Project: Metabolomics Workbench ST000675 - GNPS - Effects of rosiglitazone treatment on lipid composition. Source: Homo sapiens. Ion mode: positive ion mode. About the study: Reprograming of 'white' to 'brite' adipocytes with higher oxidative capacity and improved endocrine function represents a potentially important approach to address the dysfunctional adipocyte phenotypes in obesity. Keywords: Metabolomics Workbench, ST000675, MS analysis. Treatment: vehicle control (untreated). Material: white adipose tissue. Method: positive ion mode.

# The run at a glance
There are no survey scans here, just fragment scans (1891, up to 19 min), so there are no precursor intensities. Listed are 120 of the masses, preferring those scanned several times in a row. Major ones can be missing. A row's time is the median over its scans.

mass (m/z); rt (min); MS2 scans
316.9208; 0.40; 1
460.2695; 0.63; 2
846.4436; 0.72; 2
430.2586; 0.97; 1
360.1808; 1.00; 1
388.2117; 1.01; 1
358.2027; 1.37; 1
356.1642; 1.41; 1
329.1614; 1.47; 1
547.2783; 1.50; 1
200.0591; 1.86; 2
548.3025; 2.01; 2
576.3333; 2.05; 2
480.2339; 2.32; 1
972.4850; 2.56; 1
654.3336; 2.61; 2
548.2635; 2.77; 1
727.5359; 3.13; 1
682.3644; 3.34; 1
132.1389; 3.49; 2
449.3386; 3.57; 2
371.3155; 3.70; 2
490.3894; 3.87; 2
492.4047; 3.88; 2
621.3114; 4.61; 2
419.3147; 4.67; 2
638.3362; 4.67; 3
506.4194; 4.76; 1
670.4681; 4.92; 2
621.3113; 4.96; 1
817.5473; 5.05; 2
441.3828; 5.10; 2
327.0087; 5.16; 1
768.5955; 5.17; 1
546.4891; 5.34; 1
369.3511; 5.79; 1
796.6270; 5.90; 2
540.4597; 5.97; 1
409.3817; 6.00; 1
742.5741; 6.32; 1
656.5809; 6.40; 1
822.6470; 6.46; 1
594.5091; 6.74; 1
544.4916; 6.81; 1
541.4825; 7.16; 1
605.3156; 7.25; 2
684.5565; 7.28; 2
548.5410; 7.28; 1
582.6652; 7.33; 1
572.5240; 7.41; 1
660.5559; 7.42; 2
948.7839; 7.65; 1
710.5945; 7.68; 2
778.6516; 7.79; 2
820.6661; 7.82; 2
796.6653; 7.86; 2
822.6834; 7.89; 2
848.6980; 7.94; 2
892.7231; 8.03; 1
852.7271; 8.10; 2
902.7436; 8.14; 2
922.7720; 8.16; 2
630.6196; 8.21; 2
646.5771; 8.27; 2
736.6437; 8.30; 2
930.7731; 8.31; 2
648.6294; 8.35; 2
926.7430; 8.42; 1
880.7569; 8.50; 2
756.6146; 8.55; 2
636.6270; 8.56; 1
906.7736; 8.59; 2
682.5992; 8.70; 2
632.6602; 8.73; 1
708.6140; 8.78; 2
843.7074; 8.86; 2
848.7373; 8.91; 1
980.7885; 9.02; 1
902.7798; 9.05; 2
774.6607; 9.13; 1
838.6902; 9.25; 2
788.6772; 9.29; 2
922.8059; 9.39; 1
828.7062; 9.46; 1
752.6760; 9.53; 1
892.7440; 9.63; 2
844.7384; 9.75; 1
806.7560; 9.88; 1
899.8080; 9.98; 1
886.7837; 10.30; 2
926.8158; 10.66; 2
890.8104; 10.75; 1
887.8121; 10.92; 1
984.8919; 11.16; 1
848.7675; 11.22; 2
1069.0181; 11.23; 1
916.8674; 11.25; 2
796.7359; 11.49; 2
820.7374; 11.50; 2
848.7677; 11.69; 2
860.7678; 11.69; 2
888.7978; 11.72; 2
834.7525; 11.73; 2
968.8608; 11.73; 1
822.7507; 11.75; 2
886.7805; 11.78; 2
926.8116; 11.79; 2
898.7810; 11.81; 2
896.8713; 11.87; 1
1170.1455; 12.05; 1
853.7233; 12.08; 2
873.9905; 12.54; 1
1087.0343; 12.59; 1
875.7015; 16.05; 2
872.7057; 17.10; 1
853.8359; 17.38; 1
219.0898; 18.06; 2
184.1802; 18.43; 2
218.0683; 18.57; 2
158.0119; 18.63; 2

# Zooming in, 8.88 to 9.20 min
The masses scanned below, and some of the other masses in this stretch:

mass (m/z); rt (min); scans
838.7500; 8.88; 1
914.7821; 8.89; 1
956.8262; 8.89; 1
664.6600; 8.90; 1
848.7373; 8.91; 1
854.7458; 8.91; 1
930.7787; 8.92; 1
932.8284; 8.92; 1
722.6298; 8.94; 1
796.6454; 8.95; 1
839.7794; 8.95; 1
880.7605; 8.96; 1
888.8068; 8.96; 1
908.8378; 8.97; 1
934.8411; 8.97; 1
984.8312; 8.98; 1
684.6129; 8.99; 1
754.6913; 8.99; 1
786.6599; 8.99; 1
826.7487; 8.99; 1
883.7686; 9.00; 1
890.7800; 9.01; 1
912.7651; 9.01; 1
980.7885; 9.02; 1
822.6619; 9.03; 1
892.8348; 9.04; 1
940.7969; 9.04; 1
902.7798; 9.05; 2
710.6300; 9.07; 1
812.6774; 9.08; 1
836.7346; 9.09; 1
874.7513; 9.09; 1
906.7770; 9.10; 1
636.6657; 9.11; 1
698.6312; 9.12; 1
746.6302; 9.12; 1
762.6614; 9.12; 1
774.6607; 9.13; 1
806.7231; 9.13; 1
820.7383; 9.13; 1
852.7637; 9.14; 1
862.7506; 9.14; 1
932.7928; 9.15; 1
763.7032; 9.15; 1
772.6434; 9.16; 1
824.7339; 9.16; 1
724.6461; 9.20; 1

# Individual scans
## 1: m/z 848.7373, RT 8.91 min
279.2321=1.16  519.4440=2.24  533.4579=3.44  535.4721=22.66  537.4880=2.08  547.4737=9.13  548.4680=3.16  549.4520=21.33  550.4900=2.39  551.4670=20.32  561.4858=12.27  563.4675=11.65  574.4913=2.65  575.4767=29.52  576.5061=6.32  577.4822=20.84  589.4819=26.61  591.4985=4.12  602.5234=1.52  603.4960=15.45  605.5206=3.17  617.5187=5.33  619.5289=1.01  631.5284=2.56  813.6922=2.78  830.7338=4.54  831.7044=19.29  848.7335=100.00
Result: Best ion formula, uncertain: C50H99NNaO7+. This ion alone may not settle the call.
Annotated peaks: m/z 519.4440 C31H60NaO4+; m/z 533.4579 C32H62NaO4+; m/z 547.4737 C33H64NaO4+; m/z 548.4680 C32H63NNaO4+; m/z 549.4520 C32H62NaO5+; m/z 561.4858 C34H66NaO4+; m/z 563.4675 C33H64NaO5+; m/z 577.4822 C34H66NaO5+; m/z 589.4819 C35H66NaO5+; m/z 591.4985 C35H68NaO5+; m/z 603.4960 C36H68NaO5+; m/z 617.5187 C37H70NaO5+; m/z 631.5284 C38H72NaO5+; m/z 831.7044 C50H96NaO7+; m/z 848.7335 C50H99NNaO7+ (precursor)

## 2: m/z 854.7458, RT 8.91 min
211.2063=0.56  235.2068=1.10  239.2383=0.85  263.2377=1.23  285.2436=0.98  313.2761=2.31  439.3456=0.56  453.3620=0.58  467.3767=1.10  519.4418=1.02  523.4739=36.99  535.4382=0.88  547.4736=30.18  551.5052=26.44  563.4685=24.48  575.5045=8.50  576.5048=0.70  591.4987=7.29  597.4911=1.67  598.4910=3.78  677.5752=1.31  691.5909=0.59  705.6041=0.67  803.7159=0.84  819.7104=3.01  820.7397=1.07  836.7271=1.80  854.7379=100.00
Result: Best ion formula, uncertain: C51H100NO8+.

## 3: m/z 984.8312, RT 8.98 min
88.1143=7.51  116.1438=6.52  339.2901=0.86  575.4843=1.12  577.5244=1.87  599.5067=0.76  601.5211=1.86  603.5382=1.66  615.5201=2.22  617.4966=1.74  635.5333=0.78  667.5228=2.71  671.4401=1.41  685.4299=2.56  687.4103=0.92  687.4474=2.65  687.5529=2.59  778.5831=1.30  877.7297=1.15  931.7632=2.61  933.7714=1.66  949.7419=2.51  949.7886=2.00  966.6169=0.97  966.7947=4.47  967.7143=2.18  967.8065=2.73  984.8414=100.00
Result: Precursor loses NH3 to 967.8065. Small ions: 116.1438 C7H18N+.

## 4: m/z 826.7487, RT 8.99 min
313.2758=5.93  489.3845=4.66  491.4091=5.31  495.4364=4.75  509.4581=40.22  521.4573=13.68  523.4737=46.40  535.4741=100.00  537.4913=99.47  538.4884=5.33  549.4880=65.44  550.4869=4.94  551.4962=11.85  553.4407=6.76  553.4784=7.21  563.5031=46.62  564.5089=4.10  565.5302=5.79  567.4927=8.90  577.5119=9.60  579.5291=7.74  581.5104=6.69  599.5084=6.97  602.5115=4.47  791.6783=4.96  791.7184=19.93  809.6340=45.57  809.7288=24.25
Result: Ion formula C50H100NO7+; adduct and structure open.

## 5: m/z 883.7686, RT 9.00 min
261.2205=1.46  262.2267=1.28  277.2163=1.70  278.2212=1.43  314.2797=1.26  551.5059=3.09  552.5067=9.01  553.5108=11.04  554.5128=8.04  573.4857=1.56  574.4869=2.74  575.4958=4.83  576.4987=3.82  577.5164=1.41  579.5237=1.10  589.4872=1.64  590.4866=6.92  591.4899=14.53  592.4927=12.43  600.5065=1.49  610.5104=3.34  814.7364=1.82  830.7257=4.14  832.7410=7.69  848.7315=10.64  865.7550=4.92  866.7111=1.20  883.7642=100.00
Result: Precursor loses H2O to 865.7550, H2O + NH3 to 848.7315.

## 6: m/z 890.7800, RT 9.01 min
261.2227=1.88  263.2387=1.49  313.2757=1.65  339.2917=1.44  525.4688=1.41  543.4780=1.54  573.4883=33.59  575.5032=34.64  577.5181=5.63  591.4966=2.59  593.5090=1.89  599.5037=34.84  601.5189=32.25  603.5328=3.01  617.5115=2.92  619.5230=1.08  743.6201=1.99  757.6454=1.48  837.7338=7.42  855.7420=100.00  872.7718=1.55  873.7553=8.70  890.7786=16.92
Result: Best ion formula, uncertain: C55H104NO7+.
Annotated peaks: m/z 573.4883 C37H65O4+; m/z 575.5032 C37H67O4+; m/z 577.5181 C37H69O4+; m/z 601.5189 C39H69O4+; m/z 837.7338 C55H97O5+; m/z 855.7420 C55H99O6+; m/z 873.7553 C55H101O7+; m/z 890.7786 C55H104NO7+ (precursor)

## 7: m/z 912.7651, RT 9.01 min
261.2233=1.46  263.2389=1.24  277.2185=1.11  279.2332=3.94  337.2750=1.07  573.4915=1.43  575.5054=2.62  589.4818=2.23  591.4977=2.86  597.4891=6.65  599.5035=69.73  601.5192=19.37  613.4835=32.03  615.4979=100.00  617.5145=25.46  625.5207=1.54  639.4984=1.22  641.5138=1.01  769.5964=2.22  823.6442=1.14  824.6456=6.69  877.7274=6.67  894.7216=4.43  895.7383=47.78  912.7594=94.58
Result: Best ion formula, uncertain: C57H102NO7+.
Annotated peaks: m/z 597.4891 C39H65O4+; m/z 599.5035 C39H67O4+; m/z 601.5192 C39H69O4+; m/z 613.4835 C39H65O5+; m/z 615.4979 C39H67O5+; m/z 617.5145 C39H69O5+; m/z 877.7274 C57H97O6+; m/z 895.7383 C57H99O7+; m/z 912.7594 C57H102NO7+ (precursor)

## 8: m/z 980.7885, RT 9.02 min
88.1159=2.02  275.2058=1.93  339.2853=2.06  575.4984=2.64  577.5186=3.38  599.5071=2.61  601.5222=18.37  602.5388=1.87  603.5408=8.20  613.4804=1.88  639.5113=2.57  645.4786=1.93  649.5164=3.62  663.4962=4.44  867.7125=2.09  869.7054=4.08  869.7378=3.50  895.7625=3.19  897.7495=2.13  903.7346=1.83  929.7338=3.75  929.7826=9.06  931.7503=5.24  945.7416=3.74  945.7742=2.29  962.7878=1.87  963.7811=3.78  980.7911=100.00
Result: Precursor loses H2O to 962.7878.

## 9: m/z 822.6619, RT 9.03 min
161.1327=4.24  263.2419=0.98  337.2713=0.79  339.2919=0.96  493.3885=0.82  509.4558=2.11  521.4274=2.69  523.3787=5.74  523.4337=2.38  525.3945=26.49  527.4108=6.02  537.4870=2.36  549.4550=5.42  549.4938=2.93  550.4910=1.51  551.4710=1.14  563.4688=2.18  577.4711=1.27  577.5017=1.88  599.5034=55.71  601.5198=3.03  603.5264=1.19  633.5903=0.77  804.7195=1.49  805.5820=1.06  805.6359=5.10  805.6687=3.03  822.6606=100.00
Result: Ion C52H88NO6+, likely [M+NH4]+ of C52H84O6; structure open. Likely class: Glycerolipids.
Annotated peaks: m/z 161.1327 C12H17+; m/z 523.3787 C34H51O4+; m/z 523.4337 C32H59O5+; m/z 525.3945 C34H53O4+; m/z 527.4108 C34H55O4+; m/z 537.4870 C34H65O4+; m/z 549.4550 C34H61O5+; m/z 549.4938 C35H65O4+; m/z 599.5034 C39H67O4+; m/z 601.5198 C39H69O4+; m/z 805.6359 C52H85O6+; m/z 822.6606 C52H88NO6+ (precursor)

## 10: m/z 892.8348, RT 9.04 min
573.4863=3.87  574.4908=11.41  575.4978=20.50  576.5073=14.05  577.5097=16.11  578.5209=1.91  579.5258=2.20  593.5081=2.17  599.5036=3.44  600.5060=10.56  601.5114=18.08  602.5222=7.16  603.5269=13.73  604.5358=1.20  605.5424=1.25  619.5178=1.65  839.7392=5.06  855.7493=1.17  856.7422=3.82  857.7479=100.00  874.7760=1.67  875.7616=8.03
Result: Best ion formula, uncertain: C56H110NO6+. A better scan would help confirm this. Some main peaks are unassigned, so the spectrum may be mixed.

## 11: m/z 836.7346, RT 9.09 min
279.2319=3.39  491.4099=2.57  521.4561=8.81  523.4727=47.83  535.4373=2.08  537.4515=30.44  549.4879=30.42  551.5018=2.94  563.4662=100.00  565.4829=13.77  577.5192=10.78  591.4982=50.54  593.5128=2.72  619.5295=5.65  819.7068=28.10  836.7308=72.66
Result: Ion C51H98NO7+, likely [M+NH4]+ of C51H94O7; structure open. Likely class: Glycerolipids.
Annotated peaks: m/z 521.4561 C33H61O4+; m/z 523.4727 C33H63O4+; m/z 537.4515 C33H61O5+; m/z 549.4879 C35H65O4+; m/z 563.4662 C35H63O5+; m/z 565.4829 C35H65O5+; m/z 577.5192 C37H69O4+; m/z 591.4982 C37H67O5+; m/z 619.5295 C39H71O5+; m/z 819.7068 C51H95O7+; m/z 836.7308 C51H98NO7+ (precursor)

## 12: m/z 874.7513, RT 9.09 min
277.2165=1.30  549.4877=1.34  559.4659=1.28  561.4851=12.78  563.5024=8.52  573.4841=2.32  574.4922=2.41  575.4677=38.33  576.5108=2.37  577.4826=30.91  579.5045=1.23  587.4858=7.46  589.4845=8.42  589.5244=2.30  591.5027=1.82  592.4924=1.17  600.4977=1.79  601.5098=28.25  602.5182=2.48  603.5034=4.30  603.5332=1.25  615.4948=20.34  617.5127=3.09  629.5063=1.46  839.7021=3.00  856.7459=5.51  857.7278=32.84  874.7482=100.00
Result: Best ion formula, uncertain: C54H100NO7+.
Annotated peaks: m/z 561.4851 C36H65O4+; m/z 563.5024 C36H67O4+; m/z 573.4841 C37H65O4+; m/z 575.4677 C36H63O5+; m/z 577.4826 C36H65O5+; m/z 587.4858 C34H67O7+; m/z 589.4845 C37H65O5+; m/z 589.5244 C38H69O4+; m/z 591.5027 C37H67O5+; m/z 600.4977 C38H66NO4+; m/z 601.5098 C35H69O7+; m/z 602.5182 C38H68NO4+; m/z 603.5034 C38H67O5+; m/z 615.4948 C39H67O5+; m/z 617.5127 C39H69O5+; m/z 856.7459 C54H98NO6+; m/z 857.7278 C54H97O7+; m/z 874.7482 C54H100NO7+ (precursor)

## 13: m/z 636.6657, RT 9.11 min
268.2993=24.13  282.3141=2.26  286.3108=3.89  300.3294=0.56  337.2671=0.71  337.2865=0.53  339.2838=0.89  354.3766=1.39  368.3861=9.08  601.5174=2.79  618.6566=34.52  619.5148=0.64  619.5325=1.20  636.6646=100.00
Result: Tentatively N-[(2S,3R)-3-hydroxyoctadecan-2-yl]tetracosanamide, CCCCCCCCCCCCCCCCCCCCCCCC(=O)NC(C)C(O)CCCCCCCCCCCCCCC or a related isomer (C42H85NO2, [M+H]+).
Annotated peaks: m/z 268.2993 C18H38N+; m/z 282.3141 C19H40N+; m/z 286.3108 C18H40NO+; m/z 354.3766 C23H48NO+; m/z 368.3861 C24H50NO+; m/z 618.6566 C42H84NO+; m/z 636.6646 C42H86NO2+ (precursor)

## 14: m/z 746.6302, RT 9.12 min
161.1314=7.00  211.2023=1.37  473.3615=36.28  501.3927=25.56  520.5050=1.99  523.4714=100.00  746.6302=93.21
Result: Ion C46H84NO6+, likely [M+NH4]+ of C46H80O6; structure open. Likely class: Glycerolipids.
Annotated peaks: m/z 161.1314 C12H17+; m/z 473.3615 C30H49O4+; m/z 501.3927 C32H53O4+; m/z 523.4714 C33H63O4+; m/z 746.6302 C46H84NO6+ (precursor)
Possible structures for C46H80O6 [M+NH4]+ (probability): CCCCCCCCCCCCCCCC(=O)OCC(COC(=O)CCCCCCCCCCCCC)OC(=O)C(C)c1ccc(CC(C)C)cc1 (in silico): 0.15; CCCCCCCCCCCCCCCC(=O)OCC(COC(=O)C(C)c1ccc(CC(C)C)cc1)OC(=O)CCCCCCCCCCCCC (in silico): 0.04; not listed: 0.81

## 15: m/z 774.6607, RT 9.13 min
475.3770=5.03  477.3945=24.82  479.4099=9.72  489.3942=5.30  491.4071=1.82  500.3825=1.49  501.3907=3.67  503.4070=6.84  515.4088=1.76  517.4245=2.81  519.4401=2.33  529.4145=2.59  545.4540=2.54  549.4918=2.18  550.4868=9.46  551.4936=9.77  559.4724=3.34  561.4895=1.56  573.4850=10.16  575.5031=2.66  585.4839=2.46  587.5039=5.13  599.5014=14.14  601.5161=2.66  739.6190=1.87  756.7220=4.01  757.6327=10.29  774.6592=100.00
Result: Ion formula C48H88NO6+; adduct and structure open. Likely class: Glycerolipids.
Annotated peaks: m/z 475.3770 C30H51O4+; m/z 477.3945 C30H53O4+; m/z 479.4099 C30H55O4+; m/z 489.3942 C31H53O4+; m/z 491.4071 C31H55O4+; m/z 501.3907 C32H53O4+; m/z 503.4070 C32H55O4+; m/z 515.4088 C33H55O4+; m/z 517.4245 C33H57O4+; m/z 519.4401 C33H59O4+; m/z 545.4540 C35H61O4+; m/z 549.4918 C35H65O4+; m/z 550.4868 C34H64NO4+; m/z 559.4724 C36H63O4+; m/z 561.4895 C36H65O4+; m/z 573.4850 C37H65O4+; m/z 575.5031 C37H67O4+; m/z 585.4839 C38H65O4+; m/z 587.5039 C38H67O4+; m/z 599.5014 C39H67O4+; m/z 601.5161 C39H69O4+; m/z 739.6190 C48H83O5+; m/z 757.6327 C48H85O6+; m/z 774.6592 C48H88NO6+ (precursor)

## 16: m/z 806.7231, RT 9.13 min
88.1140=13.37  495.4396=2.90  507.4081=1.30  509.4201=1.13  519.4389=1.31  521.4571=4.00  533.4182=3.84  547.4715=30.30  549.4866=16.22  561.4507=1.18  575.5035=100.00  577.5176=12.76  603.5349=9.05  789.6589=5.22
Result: Ion formula C50H96NO6+; adduct and structure open. Likely class: Glycerolipids.
Annotated peaks: m/z 521.4571 C33H61O4+; m/z 547.4715 C35H63O4+; m/z 549.4866 C35H65O4+; m/z 575.5035 C37H67O4+; m/z 577.5176 C37H69O4+; m/z 603.5349 C39H71O4+

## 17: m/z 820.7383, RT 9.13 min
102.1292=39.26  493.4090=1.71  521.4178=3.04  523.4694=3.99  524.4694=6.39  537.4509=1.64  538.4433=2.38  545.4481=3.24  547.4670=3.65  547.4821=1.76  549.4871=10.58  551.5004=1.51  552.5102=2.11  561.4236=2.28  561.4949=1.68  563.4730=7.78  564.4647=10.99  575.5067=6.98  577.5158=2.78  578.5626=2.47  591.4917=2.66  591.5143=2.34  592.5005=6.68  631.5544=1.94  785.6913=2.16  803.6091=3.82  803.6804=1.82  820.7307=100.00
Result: Best ion formula, uncertain: C51H98NO6+. Likely class: Glycerolipids.
Annotated peaks: m/z 521.4178 C32H57O5+; m/z 523.4694 C33H63O4+; m/z 524.4694 C32H62NO4+; m/z 537.4509 C33H61O5+; m/z 538.4433 C32H60NO5+; m/z 549.4871 C35H65O4+; m/z 563.4730 C35H63O5+; m/z 564.4647 C34H62NO5+; m/z 575.5067 C37H67O4+; m/z 577.5158 C37H69O4+; m/z 592.5005 C36H66NO5+; m/z 820.7307 C51H98NO6+ (precursor)

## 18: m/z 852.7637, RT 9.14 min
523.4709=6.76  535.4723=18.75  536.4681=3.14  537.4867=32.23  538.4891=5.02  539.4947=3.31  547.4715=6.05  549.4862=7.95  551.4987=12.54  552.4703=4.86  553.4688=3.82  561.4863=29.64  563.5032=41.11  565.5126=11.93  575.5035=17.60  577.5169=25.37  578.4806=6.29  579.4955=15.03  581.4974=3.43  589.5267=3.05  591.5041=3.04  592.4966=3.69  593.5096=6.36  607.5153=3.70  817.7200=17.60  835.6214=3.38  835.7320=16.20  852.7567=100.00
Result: Best ion formula, uncertain: C52H102NO7+.
Annotated peaks: m/z 523.4709 C33H63O4+; m/z 535.4723 C34H63O4+; m/z 536.4681 C33H62NO4+; m/z 537.4867 C34H65O4+; m/z 549.4862 C35H65O4+; m/z 551.4987 C35H67O4+; m/z 563.5032 C36H67O4+; m/z 577.5169 C37H69O4+; m/z 579.4955 C36H67O5+; m/z 593.5096 C37H69O5+; m/z 835.7320 C52H99O7+; m/z 852.7567 C52H102NO7+ (precursor)

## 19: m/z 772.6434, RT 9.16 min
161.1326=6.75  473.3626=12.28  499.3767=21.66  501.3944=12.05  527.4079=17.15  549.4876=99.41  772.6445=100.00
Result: Best ion formula, uncertain: C48H86NO6+.
Annotated peaks: m/z 161.1326 C12H17+; m/z 473.3626 C30H49O4+; m/z 499.3767 C32H51O4+; m/z 501.3944 C32H53O4+; m/z 527.4079 C34H55O4+; m/z 549.4876 C35H65O4+; m/z 772.6445 C48H86NO6+ (precursor)

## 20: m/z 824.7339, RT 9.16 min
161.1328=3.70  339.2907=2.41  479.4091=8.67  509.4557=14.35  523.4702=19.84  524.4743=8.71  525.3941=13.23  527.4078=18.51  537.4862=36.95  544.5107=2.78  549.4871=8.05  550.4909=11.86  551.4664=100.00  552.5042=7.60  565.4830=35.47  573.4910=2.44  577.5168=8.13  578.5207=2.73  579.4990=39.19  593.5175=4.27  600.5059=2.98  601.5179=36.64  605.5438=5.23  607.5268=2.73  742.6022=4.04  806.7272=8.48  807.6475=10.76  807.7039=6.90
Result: Best ion formula, uncertain: C50H98NO7+.
Annotated peaks: m/z 479.4091 C30H55O4+; m/z 509.4557 C32H61O4+; m/z 523.4702 C33H63O4+; m/z 537.4862 C34H65O4+; m/z 549.4871 C35H65O4+; m/z 551.4664 C34H63O5+; m/z 552.5042 C34H66NO4+; m/z 565.4830 C35H65O5+; m/z 577.5168 C37H69O4+; m/z 579.4990 C36H67O5+; m/z 593.5175 C37H69O5+; m/z 806.7272 C50H96NO6+; m/z 807.7039 C50H95O7+

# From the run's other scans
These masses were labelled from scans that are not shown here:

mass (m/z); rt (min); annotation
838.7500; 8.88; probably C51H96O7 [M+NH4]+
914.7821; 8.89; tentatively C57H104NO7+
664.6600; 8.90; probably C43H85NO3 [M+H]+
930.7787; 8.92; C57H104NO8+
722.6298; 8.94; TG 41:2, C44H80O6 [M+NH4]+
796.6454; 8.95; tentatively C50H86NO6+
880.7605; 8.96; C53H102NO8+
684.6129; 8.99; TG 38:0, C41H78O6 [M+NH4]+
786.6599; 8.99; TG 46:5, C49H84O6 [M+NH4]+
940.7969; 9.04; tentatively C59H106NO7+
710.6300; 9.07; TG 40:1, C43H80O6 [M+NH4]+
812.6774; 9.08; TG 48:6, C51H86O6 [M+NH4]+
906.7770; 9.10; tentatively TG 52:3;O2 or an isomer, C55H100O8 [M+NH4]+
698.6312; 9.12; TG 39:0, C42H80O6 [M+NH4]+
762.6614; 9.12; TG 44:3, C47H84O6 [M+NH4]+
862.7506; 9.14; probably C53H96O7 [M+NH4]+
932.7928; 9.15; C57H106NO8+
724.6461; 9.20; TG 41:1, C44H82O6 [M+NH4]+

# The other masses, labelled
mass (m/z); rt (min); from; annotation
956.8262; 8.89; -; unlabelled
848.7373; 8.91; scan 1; tentatively C50H99NNaO7+
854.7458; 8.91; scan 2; tentatively C51H100NO8+
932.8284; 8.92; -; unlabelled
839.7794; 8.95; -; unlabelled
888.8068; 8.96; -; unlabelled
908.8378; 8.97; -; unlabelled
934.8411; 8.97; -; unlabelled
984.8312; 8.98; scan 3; unlabelled
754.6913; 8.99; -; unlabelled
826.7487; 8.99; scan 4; probably C50H100NO7+
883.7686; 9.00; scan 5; unlabelled
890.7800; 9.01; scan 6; tentatively C55H104NO7+
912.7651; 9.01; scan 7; tentatively C57H102NO7+
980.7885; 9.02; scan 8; unlabelled
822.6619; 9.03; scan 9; probably C52H84O6 [M+NH4]+
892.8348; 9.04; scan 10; tentatively C56H110NO6+ (the spectrum may be mixed)
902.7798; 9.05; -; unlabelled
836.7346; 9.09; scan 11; probably C51H94O7 [M+NH4]+
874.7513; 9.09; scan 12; tentatively C54H100NO7+
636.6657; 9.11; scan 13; tentatively N-[(2S,3R)-3-hydroxyoctadecan-2-yl]tetracosanamide or an isomer, C42H85NO2 [M+H]+
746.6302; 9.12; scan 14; probably C46H80O6 [M+NH4]+
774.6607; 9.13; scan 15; C48H88NO6+
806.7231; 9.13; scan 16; C50H96NO6+
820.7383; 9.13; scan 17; tentatively C51H98NO6+
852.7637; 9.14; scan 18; tentatively C52H102NO7+
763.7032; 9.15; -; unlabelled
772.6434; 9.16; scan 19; tentatively C48H86NO6+
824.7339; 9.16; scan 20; tentatively C50H98NO7+